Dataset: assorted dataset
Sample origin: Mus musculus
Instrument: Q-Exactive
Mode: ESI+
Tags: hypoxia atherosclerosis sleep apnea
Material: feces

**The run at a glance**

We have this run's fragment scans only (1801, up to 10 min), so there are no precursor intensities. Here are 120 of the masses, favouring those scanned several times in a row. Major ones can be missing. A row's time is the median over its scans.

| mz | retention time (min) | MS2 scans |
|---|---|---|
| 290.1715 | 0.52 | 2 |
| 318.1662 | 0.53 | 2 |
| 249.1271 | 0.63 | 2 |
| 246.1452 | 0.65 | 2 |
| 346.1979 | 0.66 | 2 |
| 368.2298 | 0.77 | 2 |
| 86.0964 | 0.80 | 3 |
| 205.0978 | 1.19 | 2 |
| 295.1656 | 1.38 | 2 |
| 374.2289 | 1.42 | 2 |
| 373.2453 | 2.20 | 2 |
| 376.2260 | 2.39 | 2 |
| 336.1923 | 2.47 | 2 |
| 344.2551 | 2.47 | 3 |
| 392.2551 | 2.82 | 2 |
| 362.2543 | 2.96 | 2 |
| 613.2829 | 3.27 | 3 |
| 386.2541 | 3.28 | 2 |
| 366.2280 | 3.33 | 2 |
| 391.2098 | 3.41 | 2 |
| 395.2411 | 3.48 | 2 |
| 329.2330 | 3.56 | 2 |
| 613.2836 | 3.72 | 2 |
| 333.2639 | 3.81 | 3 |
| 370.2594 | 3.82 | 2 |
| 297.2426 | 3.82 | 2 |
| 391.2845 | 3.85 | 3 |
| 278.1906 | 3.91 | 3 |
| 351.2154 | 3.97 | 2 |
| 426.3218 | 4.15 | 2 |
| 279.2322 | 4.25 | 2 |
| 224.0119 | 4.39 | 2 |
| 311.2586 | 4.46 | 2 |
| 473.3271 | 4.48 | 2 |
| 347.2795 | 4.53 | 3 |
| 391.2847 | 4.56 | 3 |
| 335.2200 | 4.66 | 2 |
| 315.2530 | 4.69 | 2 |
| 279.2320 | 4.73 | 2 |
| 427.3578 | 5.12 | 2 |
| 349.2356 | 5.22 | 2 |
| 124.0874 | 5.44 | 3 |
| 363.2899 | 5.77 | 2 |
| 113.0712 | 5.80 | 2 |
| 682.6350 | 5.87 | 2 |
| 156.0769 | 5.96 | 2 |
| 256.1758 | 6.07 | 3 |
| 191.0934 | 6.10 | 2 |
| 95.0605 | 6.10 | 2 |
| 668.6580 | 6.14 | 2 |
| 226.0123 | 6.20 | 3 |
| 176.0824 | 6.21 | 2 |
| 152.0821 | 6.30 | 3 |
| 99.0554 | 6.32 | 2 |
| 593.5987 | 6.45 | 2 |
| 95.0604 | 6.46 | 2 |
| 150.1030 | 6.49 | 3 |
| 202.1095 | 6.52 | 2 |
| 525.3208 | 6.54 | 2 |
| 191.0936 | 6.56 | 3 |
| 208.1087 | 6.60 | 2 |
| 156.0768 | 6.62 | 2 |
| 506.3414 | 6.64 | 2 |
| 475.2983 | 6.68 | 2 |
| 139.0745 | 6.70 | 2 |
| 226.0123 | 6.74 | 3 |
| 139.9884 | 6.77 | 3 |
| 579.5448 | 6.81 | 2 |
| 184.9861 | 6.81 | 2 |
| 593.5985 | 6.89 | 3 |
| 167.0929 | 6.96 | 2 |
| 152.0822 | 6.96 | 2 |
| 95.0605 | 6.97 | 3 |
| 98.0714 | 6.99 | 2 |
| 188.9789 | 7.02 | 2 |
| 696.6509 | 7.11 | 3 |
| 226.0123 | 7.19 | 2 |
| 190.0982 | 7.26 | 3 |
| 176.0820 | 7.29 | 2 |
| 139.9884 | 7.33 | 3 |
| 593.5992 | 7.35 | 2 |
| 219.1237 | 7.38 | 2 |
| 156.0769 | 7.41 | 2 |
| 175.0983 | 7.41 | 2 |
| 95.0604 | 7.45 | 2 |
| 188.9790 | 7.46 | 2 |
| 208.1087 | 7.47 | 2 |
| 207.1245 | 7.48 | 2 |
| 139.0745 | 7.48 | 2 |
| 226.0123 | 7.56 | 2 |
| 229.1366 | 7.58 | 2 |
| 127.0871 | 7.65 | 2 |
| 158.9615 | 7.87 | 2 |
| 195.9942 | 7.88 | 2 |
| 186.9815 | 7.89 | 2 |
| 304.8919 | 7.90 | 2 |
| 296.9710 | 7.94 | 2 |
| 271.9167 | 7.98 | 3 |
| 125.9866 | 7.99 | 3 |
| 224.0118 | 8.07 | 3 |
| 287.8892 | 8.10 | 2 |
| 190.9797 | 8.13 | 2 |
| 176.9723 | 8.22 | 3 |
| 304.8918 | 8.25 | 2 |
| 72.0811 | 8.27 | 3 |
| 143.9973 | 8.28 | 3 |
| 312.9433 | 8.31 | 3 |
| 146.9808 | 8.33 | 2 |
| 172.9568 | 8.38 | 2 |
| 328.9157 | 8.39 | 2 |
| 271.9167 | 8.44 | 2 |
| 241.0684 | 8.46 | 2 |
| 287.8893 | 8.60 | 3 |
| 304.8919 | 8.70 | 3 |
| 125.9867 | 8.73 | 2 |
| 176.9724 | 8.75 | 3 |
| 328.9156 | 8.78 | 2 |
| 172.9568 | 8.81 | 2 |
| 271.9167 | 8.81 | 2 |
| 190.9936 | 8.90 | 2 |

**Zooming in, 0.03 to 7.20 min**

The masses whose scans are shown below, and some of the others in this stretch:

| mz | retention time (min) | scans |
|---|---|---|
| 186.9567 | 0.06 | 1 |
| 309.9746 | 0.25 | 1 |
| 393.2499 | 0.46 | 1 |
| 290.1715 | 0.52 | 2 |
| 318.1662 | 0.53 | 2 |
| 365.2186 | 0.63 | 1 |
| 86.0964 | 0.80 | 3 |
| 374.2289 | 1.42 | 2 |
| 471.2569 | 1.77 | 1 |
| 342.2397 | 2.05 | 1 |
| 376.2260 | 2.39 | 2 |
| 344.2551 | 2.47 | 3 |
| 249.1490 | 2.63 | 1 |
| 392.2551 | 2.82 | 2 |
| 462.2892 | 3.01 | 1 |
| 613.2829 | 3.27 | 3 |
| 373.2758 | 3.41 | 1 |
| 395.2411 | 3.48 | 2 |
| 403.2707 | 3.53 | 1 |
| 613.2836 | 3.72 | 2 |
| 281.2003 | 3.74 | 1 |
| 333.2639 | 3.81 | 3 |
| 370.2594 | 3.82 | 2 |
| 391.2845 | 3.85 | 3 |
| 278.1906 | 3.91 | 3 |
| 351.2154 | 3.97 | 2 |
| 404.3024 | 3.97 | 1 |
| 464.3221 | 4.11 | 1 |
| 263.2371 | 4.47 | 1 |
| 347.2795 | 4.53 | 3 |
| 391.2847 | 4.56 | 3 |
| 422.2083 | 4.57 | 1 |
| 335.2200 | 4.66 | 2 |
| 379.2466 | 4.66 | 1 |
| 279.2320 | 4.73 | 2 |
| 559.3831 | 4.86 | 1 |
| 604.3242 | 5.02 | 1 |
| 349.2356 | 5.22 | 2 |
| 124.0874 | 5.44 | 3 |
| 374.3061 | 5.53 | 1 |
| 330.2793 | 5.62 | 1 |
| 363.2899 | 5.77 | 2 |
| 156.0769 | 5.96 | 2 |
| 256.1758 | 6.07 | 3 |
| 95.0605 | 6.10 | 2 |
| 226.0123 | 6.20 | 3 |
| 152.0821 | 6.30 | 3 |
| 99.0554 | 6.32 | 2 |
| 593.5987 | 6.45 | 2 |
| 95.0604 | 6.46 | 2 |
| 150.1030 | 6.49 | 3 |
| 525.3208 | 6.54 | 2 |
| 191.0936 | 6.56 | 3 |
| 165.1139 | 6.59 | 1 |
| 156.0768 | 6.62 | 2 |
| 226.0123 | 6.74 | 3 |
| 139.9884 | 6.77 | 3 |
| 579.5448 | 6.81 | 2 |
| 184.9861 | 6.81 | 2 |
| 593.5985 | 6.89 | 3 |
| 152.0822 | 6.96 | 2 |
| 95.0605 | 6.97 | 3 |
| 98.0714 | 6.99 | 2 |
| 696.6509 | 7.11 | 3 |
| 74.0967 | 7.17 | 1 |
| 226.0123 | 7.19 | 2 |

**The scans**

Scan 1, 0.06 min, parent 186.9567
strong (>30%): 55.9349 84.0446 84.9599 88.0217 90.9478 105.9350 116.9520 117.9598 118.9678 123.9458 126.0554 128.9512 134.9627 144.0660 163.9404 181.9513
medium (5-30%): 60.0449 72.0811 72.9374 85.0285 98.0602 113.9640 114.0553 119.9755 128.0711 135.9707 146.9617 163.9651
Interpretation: Reads as inorganic or metal-containing ion.

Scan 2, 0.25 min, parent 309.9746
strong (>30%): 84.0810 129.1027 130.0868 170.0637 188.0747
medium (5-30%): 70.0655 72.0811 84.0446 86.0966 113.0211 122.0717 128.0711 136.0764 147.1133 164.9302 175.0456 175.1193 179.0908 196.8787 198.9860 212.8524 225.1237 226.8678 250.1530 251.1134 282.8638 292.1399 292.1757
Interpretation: Fragments with one fitting formula: 86.0966 C5H12N+, 84.0810 C5H10N+, 84.0446 C4H6NO+, 72.0811 C4H10N+, 70.0655 C4H8N+. Commonly read as 86.0966 (leucine or isoleucine immonium), 84.0810 (lysine or pipecolate immonium), though other structures fit.

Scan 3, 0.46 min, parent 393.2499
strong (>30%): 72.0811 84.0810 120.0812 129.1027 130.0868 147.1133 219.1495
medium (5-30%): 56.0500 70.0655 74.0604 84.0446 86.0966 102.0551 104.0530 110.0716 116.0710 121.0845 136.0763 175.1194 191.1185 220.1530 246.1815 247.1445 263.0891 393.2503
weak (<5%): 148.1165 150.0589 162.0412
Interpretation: Tentatively phenylalanylvalyllysine, CC(C)C(NC(=O)C(N)Cc1ccccc1)C(=O)NC(CCCCN)C(=O)O or a related isomer (C20H32N4O4, [M+H]+). Class: Polypeptides.
Assigned peaks: 393.2503 C20H33N4O4+ (precursor) | 247.1445 C14H19N2O2+ | 246.1815 C11H24N3O3+ | 219.1495 C13H19N2O+ | 191.1185 C11H15N2O+ | 175.1194 C6H15N4O2+ | 147.1133 C6H15N2O2+ | 136.0763 C8H10NO+ | 130.0868 C6H12NO2+ | 129.1027 C6H13N2O+ | 120.0812 C8H10N+ | 116.0710 C5H10NO2+ | 110.0716 C5H8N3+ | 102.0551 C4H8NO2+ | 86.0966 C5H12N+ | 84.0810 C5H10N+ | 84.0446 C4H6NO+ | 74.0604 C3H8NO+ | 72.0811 C4H10N+ | 70.0655 C4H8N+ | 56.0500 C3H6N+
Chance of each structure for C20H32N4O4 [M+H]+: phenylalanylvalyllysine, CC(C)C(NC(=O)C(N)Cc1ccccc1)C(=O)NC(CCCCN)C(=O)O 0.11 | valylphenylalanyllysine, CC(C)C(N)C(=O)NC(Cc1ccccc1)C(=O)NC(CCCCN)C(=O)O 0.04 | something else 0.85

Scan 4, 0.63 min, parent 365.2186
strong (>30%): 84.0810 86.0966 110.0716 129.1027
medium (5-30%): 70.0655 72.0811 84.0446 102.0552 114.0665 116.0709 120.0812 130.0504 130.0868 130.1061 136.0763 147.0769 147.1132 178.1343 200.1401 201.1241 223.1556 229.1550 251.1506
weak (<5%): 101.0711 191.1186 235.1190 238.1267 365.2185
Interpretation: Ion C18H29N4O4+, likely [M+H]+ of C18H28N4O4; structure open.
Assigned peaks: 365.2185 C18H29N4O4+ (precursor) | 251.1506 C12H19N4O2+ | 235.1190 C11H15N4O2+ | 229.1550 C11H21N2O3+ | 223.1556 C11H19N4O+ | 201.1241 C9H17N2O3+ | 200.1401 C9H18N3O2+ | 191.1186 C11H15N2O+ | 178.1343 C10H16N3+ | 147.1132 C6H15N2O2+ | 147.0769 C5H11N2O3+ | 136.0763 C8H10NO+ | 130.0868 C6H12NO2+ | 130.0504 C5H8NO3+ | 129.1027 C6H13N2O+ | 120.0812 C8H10N+ | 116.0709 C5H10NO2+ | 114.0665 C4H8N3O+ | 110.0716 C5H8N3+ | 102.0552 C4H8NO2+ | 101.0711 C4H9N2O+ | 86.0966 C5H12N+ | 84.0810 C5H10N+ | 84.0446 C4H6NO+ | 72.0811 C4H10N+ | 70.0655 C4H8N+
Chance of each structure for C18H28N4O4 [M+H]+: Ala-Lys-Phe, CC(N)C(=O)NC(CCCCN)C(=O)NC(Cc1ccccc1)C(=O)O 0.05 | Lys-Ala-Phe, CC(NC(=O)C(N)CCCCN)C(=O)NC(Cc1ccccc1)C(=O)O 0.05 | Phe-Ala-Lys, CC(NC(=O)C(N)Cc1ccccc1)C(=O)NC(CCCCN)C(=O)O 0.04 | alanylphenylalanyllysine, CC(N)C(=O)NC(Cc1ccccc1)C(=O)NC(CCCCN)C(=O)O 0.03 | something else 0.83

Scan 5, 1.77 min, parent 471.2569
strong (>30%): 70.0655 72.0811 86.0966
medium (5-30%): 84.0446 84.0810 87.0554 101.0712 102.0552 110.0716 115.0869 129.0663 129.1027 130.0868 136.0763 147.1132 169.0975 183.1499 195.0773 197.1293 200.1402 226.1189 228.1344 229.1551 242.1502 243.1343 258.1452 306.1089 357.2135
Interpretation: Ion formula probably C20H35N6O7+. Another ion of the same compound would help confirm this.
Assigned peaks: 357.2135 C16H29N4O5+ | 258.1452 C11H20N3O4+ | 243.1343 C11H19N2O4+ | 242.1502 C11H20N3O3+ | 229.1551 C11H21N2O3+ | 228.1344 C10H18N3O3+ | 226.1189 C10H16N3O3+ | 200.1402 C9H18N3O2+ | 197.1293 C10H17N2O2+ | 195.0773 C9H11N2O3+ | 183.1499 C10H19N2O+ | 169.0975 C8H13N2O2+ | 147.1132 C6H15N2O2+ | 136.0763 C8H10NO+ | 130.0868 C6H12NO2+ | 129.1027 C6H13N2O+ | 129.0663 C5H9N2O2+ | 115.0869 C5H11N2O+ | 110.0716 C5H8N3+ | 102.0552 C4H8NO2+ | 101.0712 C4H9N2O+ | 87.0554 C3H7N2O+ | 86.0966 C5H12N+ | 84.0810 C5H10N+ | 84.0446 C4H6NO+ | 72.0811 C4H10N+ | 70.0655 C4H8N+

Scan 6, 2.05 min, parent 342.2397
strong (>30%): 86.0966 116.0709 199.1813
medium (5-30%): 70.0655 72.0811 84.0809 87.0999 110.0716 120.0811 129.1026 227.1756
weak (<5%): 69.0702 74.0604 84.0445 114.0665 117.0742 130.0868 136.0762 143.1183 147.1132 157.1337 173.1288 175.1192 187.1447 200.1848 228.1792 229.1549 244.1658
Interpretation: Tentatively Ile-Ile-Pro, CCC(C)C(N)C(=O)NC(C(=O)N1CCCC1C(=O)O)C(C)CC or a related isomer (C17H31N3O4, [M+H]+). Class: Carboxylic acids and derivatives.
Assigned peaks: 227.1756 C12H23N2O2+ | 199.1813 C11H23N2O+ | 129.1026 C6H13N2O+ | 120.0811 C8H10N+ | 116.0709 C5H10NO2+ | 110.0716 C5H8N3+ | 86.0966 C5H12N+ | 84.0809 C5H10N+ | 72.0811 C4H10N+ | 70.0655 C4H8N+
Chance of each structure for C17H31N3O4 [M+H]+: Ile-Ile-Pro, CCC(C)C(N)C(=O)NC(C(=O)N1CCCC1C(=O)O)C(C)CC 0.25 | Ile-Leu-Pro, CCC(C)C(N)C(=O)NC(CC(C)C)C(=O)N1CCCC1C(=O)O 0.08 | Leu-Ile-Pro, CCC(C)C(NC(=O)C(N)CC(C)C)C(=O)N1CCCC1C(=O)O 0.05 | Leu-Leu-Pro, CC(C)CC(N)C(=O)NC(CC(C)C)C(=O)N1CCCC1C(=O)O 0.05 | something else 0.57

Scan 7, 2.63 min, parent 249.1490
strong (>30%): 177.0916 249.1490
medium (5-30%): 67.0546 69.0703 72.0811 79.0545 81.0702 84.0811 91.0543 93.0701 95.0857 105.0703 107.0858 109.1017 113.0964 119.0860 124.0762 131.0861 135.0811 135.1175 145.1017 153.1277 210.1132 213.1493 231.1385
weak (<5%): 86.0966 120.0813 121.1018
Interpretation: Mass differences fit H2O to 231.1385. Fragments with one fitting formula: 153.1277 C10H17O+, 145.1017 C11H13+, 135.1175 C10H15+, 135.0811 C9H11O+, 131.0861 C10H11+, 119.0860 C9H11+, 113.0964 C7H13O+, 109.1017 C8H13+, 107.0858 C8H11+, 105.0703 C8H9+, 95.0857 C7H11+, 93.0701 C7H9+, 91.0543 C7H7+, 86.0966 C5H12N+, 84.0811 C5H10N+, 81.0702 C6H9+, 79.0545 C6H7+, 72.0811 C4H10N+, 69.0703 C5H9+, 67.0546 C5H7+. Commonly read as 91.0543 (benzyl or tropylium), 84.0811 (lysine or pipecolate immonium), though other structures fit.

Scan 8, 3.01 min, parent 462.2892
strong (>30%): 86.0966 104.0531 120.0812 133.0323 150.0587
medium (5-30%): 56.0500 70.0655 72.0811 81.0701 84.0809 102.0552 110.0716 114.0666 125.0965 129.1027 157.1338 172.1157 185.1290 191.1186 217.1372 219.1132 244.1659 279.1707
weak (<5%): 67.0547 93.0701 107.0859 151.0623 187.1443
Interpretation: Ion formula probably C23H44NO6S+. A better scan would help confirm this.
Assigned peaks: 172.1157 C9H18NS+ | 150.0587 C5H12NO2S+ | 133.0323 C5H9O2S+ | 125.0965 C8H13O+ | 120.0812 C8H10N+ | 107.0859 C8H11+ | 104.0531 C4H10NS+ | 102.0552 C4H8NO2+ | 93.0701 C7H9+ | 86.0966 C5H12N+ | 84.0809 C5H10N+ | 81.0701 C6H9+ | 72.0811 C4H10N+ | 70.0655 C4H8N+ | 67.0547 C5H7+ | 56.0500 C3H6N+

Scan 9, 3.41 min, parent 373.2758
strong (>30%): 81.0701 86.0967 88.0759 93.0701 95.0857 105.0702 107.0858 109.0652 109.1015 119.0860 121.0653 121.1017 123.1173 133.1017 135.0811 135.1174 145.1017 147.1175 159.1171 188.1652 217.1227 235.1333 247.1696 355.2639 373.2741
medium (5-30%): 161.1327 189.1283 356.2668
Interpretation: Fragments with one fitting formula: 161.1327 C12H17+, 159.1171 C12H15+, 147.1175 C11H15+, 145.1017 C11H13+, 135.1174 C10H15+, 135.0811 C9H11O+, 133.1017 C10H13+, 123.1173 C9H15+, 121.0653 C8H9O+, 119.0860 C9H11+, 109.1015 C8H13+, 109.0652 C7H9O+, 107.0858 C8H11+, 105.0702 C8H9+, 95.0857 C7H11+, 93.0701 C7H9+, 88.0759 C4H10NO+, 86.0967 C5H12N+, 81.0701 C6H9+. Commonly read as 86.0967 (leucine or isoleucine immonium), though other structures fit.

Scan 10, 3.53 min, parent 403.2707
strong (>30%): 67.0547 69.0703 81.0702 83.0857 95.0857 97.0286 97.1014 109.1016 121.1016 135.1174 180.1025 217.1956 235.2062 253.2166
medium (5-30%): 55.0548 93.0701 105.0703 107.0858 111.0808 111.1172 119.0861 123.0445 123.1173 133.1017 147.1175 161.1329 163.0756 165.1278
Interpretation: Formula candidates: C22H35N4O3+, score 0.67. The first would be C22H34N4O3 as [M+H]+. Assuming C22H35N4O3+: peaks explained: 253.2166 C16H29O2+, 235.2062 C16H27O+, 217.1956 C16H25+, 180.1025 C10H14NO2+, 165.1278 C11H17O+, 163.0756 C10H11O2+, 161.1329 C12H17+, 147.1175 C11H15+, 135.1174 C10H15+, 133.1017 C10H13+, 123.1173 C9H15+, 123.0445 C7H7O2+, 119.0861 C9H11+, 111.1172 C8H15+, 111.0808 C7H11O+, 109.1016 C8H13+, 107.0858 C8H11+, 105.0703 C8H9+, 97.1014 C7H13+, 97.0286 C5H5O2+, 95.0857 C7H11+, 93.0701 C7H9+, 83.0857 C6H11+, 81.0702 C6H9+, 69.0703 C5H9+, 67.0547 C5H7+, 55.0548 C4H7+.

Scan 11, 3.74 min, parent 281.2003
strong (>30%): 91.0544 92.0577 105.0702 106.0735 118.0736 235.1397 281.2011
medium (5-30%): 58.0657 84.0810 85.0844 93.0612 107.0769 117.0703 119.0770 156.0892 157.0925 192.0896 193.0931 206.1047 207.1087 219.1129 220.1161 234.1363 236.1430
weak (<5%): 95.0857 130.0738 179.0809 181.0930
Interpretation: Fragments with one fitting formula: 117.0703 C9H9+, 105.0702 C8H9+, 91.0544 C7H7+, 84.0810 C5H10N+, 58.0657 C3H8N+. Commonly read as 91.0544 (benzyl or tropylium), 84.0810 (lysine or pipecolate immonium), though other structures fit.

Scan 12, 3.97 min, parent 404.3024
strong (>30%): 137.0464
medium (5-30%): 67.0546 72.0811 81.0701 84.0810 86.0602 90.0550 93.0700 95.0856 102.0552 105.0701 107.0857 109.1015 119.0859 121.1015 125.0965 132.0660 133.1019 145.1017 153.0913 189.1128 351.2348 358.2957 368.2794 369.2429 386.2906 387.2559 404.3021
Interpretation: Fragments with one fitting formula: 145.1017 C11H13+, 137.0464 C5H5N4O+, 133.1019 C10H13+, 132.0660 C5H10NO3+, 125.0965 C8H13O+, 119.0859 C9H11+, 109.1015 C8H13+, 107.0857 C8H11+, 105.0701 C8H9+, 102.0552 C4H8NO2+, 95.0856 C7H11+, 93.0700 C7H9+, 90.0550 C3H8NO2+, 86.0602 C4H8NO+, 84.0810 C5H10N+, 81.0701 C6H9+, 72.0811 C4H10N+, 67.0546 C5H7+.

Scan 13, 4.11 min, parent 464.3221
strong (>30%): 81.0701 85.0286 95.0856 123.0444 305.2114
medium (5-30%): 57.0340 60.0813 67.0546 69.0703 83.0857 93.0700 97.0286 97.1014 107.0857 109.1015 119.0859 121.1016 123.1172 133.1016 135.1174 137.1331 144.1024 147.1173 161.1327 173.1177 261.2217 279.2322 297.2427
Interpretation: Ion C23H46NO8+, likely [M+NH4]+ of C23H42O8; structure open. A better scan would help confirm this.
Assigned peaks: 297.2427 C18H33O3+ | 173.1177 C9H17O3+ | 161.1327 C12H17+ | 147.1173 C11H15+ | 137.1331 C10H17+ | 135.1174 C10H15+ | 133.1016 C10H13+ | 123.1172 C9H15+ | 123.0444 C7H7O2+ | 119.0859 C9H11+ | 109.1015 C8H13+ | 107.0857 C8H11+ | 97.1014 C7H13+ | 97.0286 C5H5O2+ | 95.0856 C7H11+ | 93.0700 C7H9+ | 85.0286 C4H5O2+ | 83.0857 C6H11+ | 81.0701 C6H9+ | 69.0703 C5H9+ | 67.0546 C5H7+ | 57.0340 C3H5O+

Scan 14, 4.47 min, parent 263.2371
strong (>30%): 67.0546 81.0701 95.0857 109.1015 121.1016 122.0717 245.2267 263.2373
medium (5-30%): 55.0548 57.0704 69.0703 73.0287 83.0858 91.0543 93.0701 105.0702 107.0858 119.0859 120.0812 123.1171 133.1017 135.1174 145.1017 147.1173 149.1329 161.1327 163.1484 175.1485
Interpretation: Mass differences fit H2O to 245.2267. Fragments with one fitting formula: 163.1484 C12H19+, 161.1327 C12H17+, 149.1329 C11H17+, 147.1173 C11H15+, 135.1174 C10H15+, 133.1017 C10H13+, 123.1171 C9H15+, 119.0859 C9H11+, 109.1015 C8H13+, 107.0858 C8H11+, 105.0702 C8H9+, 95.0857 C7H11+, 93.0701 C7H9+, 91.0543 C7H7+, 83.0858 C6H11+, 81.0701 C6H9+, 69.0703 C5H9+, 67.0546 C5H7+, 57.0704 C4H9+, 55.0548 C4H7+. Commonly read as 91.0543 (benzyl or tropylium), though other structures fit.

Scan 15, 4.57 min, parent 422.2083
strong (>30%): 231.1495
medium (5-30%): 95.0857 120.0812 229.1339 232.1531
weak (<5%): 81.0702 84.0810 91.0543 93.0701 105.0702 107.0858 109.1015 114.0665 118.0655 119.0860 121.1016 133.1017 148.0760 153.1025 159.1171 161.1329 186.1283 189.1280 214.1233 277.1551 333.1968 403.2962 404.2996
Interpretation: Ion formula probably C24H28N3O4+.
Assigned peaks: 231.1495 C14H19N2O+ | 229.1339 C14H17N2O+ | 120.0812 C8H10N+ | 95.0857 C7H11+ | 84.0810 C5H10N+

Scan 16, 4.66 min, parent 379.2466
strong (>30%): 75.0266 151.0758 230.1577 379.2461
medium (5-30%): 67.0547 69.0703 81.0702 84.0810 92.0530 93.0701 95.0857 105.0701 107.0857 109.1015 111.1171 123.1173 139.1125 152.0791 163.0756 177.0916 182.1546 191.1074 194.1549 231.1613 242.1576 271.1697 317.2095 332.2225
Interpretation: Fragments with one fitting formula: 139.1125 C9H15O+, 123.1173 C9H15+, 111.1171 C8H15+, 109.1015 C8H13+, 107.0857 C8H11+, 105.0701 C8H9+, 95.0857 C7H11+, 93.0701 C7H9+, 84.0810 C5H10N+, 81.0702 C6H9+, 69.0703 C5H9+, 67.0547 C5H7+.

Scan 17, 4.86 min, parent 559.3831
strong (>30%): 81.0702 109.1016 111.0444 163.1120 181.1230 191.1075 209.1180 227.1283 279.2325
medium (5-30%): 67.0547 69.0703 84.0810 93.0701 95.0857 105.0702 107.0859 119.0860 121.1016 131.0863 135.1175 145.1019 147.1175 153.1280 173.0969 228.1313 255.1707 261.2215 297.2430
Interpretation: Fragments with one fitting formula: 163.1120 C11H15O+, 153.1280 C10H17O+, 147.1175 C11H15+, 145.1019 C11H13+, 135.1175 C10H15+, 131.0863 C10H11+, 119.0860 C9H11+, 111.0444 C6H7O2+, 109.1016 C8H13+, 107.0859 C8H11+, 105.0702 C8H9+, 95.0857 C7H11+, 93.0701 C7H9+, 84.0810 C5H10N+, 81.0702 C6H9+, 69.0703 C5H9+, 67.0547 C5H7+. Commonly read as 84.0810 (lysine or pipecolate immonium), though other structures fit.

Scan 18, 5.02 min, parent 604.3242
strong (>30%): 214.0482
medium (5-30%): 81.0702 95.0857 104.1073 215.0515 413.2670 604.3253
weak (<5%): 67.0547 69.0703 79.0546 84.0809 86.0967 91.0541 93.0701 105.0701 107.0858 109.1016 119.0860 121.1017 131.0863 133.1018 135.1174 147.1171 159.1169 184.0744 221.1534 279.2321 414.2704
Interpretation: Ion C34H47NNaO7+, likely [M+Na]+ of C34H47NO7; structure open. Class: Steroids and steroid derivatives. Another ion of the same compound would help confirm this.
Assigned peaks: 604.3253 C34H47NNaO7+ (precursor) | 413.2670 C24H38NaO4+ | 214.0482 C10H9NNaO3+ | 104.1073 C5H14NO+ | 95.0857 C7H11+ | 81.0702 C6H9+

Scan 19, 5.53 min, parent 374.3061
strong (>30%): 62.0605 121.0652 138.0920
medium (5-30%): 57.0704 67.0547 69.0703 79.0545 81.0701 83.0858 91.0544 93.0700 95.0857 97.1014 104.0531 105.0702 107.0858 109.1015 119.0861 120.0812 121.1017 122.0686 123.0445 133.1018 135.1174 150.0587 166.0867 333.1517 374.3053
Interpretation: Ion C24H40NO2+, likely [M+H]+ of C24H39NO2; structure open.
Assigned peaks: 374.3053 C24H40NO2+ (precursor) | 166.0867 C9H12NO2+ | 138.0920 C8H12NO+ | 135.1174 C10H15+ | 133.1018 C10H13+ | 123.0445 C7H7O2+ | 121.0652 C8H9O+ | 120.0812 C8H10N+ | 119.0861 C9H11+ | 109.1015 C8H13+ | 107.0858 C8H11+ | 105.0702 C8H9+ | 97.1014 C7H13+ | 95.0857 C7H11+ | 93.0700 C7H9+ | 91.0544 C7H7+ | 83.0858 C6H11+ | 81.0701 C6H9+ | 79.0545 C6H7+ | 69.0703 C5H9+ | 67.0547 C5H7+ | 62.0605 C2H8NO+ | 57.0704 C4H9+

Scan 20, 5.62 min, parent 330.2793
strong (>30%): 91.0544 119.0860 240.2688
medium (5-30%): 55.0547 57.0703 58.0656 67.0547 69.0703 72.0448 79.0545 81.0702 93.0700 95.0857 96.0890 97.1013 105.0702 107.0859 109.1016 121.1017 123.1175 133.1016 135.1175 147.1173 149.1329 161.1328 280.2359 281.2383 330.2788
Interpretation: Ion formula probably C22H36NO+.
Assigned peaks: 330.2788 C22H36NO+ (precursor) | 161.1328 C12H17+ | 149.1329 C11H17+ | 147.1173 C11H15+ | 135.1175 C10H15+ | 133.1016 C10H13+ | 123.1175 C9H15+ | 119.0860 C9H11+ | 109.1016 C8H13+ | 107.0859 C8H11+ | 105.0702 C8H9+ | 97.1013 C7H13+ | 95.0857 C7H11+ | 93.0700 C7H9+ | 91.0544 C7H7+ | 81.0702 C6H9+ | 79.0545 C6H7+ | 72.0448 C3H6NO+ | 69.0703 C5H9+ | 67.0547 C5H7+ | 58.0656 C3H8N+ | 57.0703 C4H9+ | 55.0547 C4H7+

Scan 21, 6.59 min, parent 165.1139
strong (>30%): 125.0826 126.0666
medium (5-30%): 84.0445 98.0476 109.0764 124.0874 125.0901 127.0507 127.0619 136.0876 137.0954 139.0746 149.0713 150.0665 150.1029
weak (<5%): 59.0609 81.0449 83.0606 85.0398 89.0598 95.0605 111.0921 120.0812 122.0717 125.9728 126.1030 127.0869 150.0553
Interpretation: Ion formula probably C8H13N4+. Much of the strong signal is not assigned to this ion.

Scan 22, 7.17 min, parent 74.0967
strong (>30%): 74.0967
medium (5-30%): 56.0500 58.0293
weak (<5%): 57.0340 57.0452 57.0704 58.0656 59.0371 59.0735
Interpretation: Ion C4H12N+, likely [M+H]+ of C4H11N; structure open.

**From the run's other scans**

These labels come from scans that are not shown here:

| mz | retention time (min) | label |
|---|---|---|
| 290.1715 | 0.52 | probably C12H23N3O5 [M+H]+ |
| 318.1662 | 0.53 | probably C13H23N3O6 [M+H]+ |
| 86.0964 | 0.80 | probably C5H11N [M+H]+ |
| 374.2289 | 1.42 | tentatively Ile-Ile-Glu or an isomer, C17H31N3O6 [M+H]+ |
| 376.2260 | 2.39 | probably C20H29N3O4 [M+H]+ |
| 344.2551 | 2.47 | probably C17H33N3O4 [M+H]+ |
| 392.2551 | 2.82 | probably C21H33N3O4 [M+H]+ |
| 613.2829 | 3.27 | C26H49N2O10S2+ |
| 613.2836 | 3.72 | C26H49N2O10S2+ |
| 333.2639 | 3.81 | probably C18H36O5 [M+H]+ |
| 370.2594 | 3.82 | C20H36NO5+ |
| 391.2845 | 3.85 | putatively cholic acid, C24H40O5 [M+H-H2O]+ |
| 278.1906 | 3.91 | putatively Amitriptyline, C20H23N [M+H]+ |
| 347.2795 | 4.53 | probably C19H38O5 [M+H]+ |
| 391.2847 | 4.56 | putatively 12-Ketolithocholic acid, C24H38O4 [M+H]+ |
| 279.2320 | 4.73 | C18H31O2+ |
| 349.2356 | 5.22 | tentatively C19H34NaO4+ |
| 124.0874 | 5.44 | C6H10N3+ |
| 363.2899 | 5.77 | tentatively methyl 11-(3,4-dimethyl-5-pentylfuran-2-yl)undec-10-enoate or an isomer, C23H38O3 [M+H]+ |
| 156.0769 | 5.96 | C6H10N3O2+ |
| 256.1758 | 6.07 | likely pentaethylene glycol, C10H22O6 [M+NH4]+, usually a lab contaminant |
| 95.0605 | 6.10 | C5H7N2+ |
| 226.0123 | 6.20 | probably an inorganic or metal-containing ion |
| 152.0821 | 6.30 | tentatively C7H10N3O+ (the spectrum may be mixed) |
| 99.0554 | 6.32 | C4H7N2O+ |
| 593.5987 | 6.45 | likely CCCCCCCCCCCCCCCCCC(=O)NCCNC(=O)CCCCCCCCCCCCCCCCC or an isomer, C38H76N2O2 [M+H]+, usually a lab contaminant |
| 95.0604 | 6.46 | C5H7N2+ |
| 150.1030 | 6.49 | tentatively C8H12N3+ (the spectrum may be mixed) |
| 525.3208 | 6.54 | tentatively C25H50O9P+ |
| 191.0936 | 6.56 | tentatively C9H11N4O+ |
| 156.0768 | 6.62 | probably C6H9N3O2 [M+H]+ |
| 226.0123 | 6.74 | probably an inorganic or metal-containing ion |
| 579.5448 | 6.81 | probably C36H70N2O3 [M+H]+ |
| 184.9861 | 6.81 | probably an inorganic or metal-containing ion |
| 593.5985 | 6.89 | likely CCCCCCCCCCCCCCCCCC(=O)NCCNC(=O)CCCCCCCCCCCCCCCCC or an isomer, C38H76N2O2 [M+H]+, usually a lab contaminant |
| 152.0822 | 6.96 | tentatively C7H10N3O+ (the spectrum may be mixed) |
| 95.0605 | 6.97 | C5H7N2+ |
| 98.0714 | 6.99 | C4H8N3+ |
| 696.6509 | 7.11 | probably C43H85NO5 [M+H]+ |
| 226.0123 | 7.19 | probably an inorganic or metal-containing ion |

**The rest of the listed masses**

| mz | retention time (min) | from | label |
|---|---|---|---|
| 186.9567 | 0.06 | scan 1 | probably an inorganic or metal-containing ion |
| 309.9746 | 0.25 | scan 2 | unknown |
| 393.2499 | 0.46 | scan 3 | tentatively phenylalanylvalyllysine or an isomer, C20H32N4O4 [M+H]+ |
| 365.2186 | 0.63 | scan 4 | probably C18H28N4O4 [M+H]+ |
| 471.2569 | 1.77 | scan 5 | tentatively C20H35N6O7+ |
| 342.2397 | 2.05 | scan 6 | tentatively Ile-Ile-Pro or an isomer, C17H31N3O4 [M+H]+ |
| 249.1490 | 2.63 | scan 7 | unknown |
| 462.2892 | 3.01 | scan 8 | tentatively C23H44NO6S+ |
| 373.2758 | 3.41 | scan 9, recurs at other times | unknown (perhaps background, or a peak's tail) |
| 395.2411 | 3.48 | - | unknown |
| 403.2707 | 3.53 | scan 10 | unknown |
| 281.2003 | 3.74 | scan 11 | unknown |
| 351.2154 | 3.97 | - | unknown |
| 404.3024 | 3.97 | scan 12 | unknown |
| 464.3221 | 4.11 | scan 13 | probably C23H42O8 [M+NH4]+ |
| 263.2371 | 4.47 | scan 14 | unknown |
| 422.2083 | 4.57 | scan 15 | tentatively C24H28N3O4+ |
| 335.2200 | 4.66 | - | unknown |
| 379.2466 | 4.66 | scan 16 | unknown |
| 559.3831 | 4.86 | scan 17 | unknown |
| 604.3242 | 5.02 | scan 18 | probably C34H47NO7 [M+Na]+ |
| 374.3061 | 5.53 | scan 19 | probably C24H39NO2 [M+H]+ |
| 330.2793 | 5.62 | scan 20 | tentatively C22H36NO+ |
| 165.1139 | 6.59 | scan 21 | tentatively C8H13N4+ (the spectrum may be mixed) |
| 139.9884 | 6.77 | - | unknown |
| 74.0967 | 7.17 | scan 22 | probably C4H11N [M+H]+ |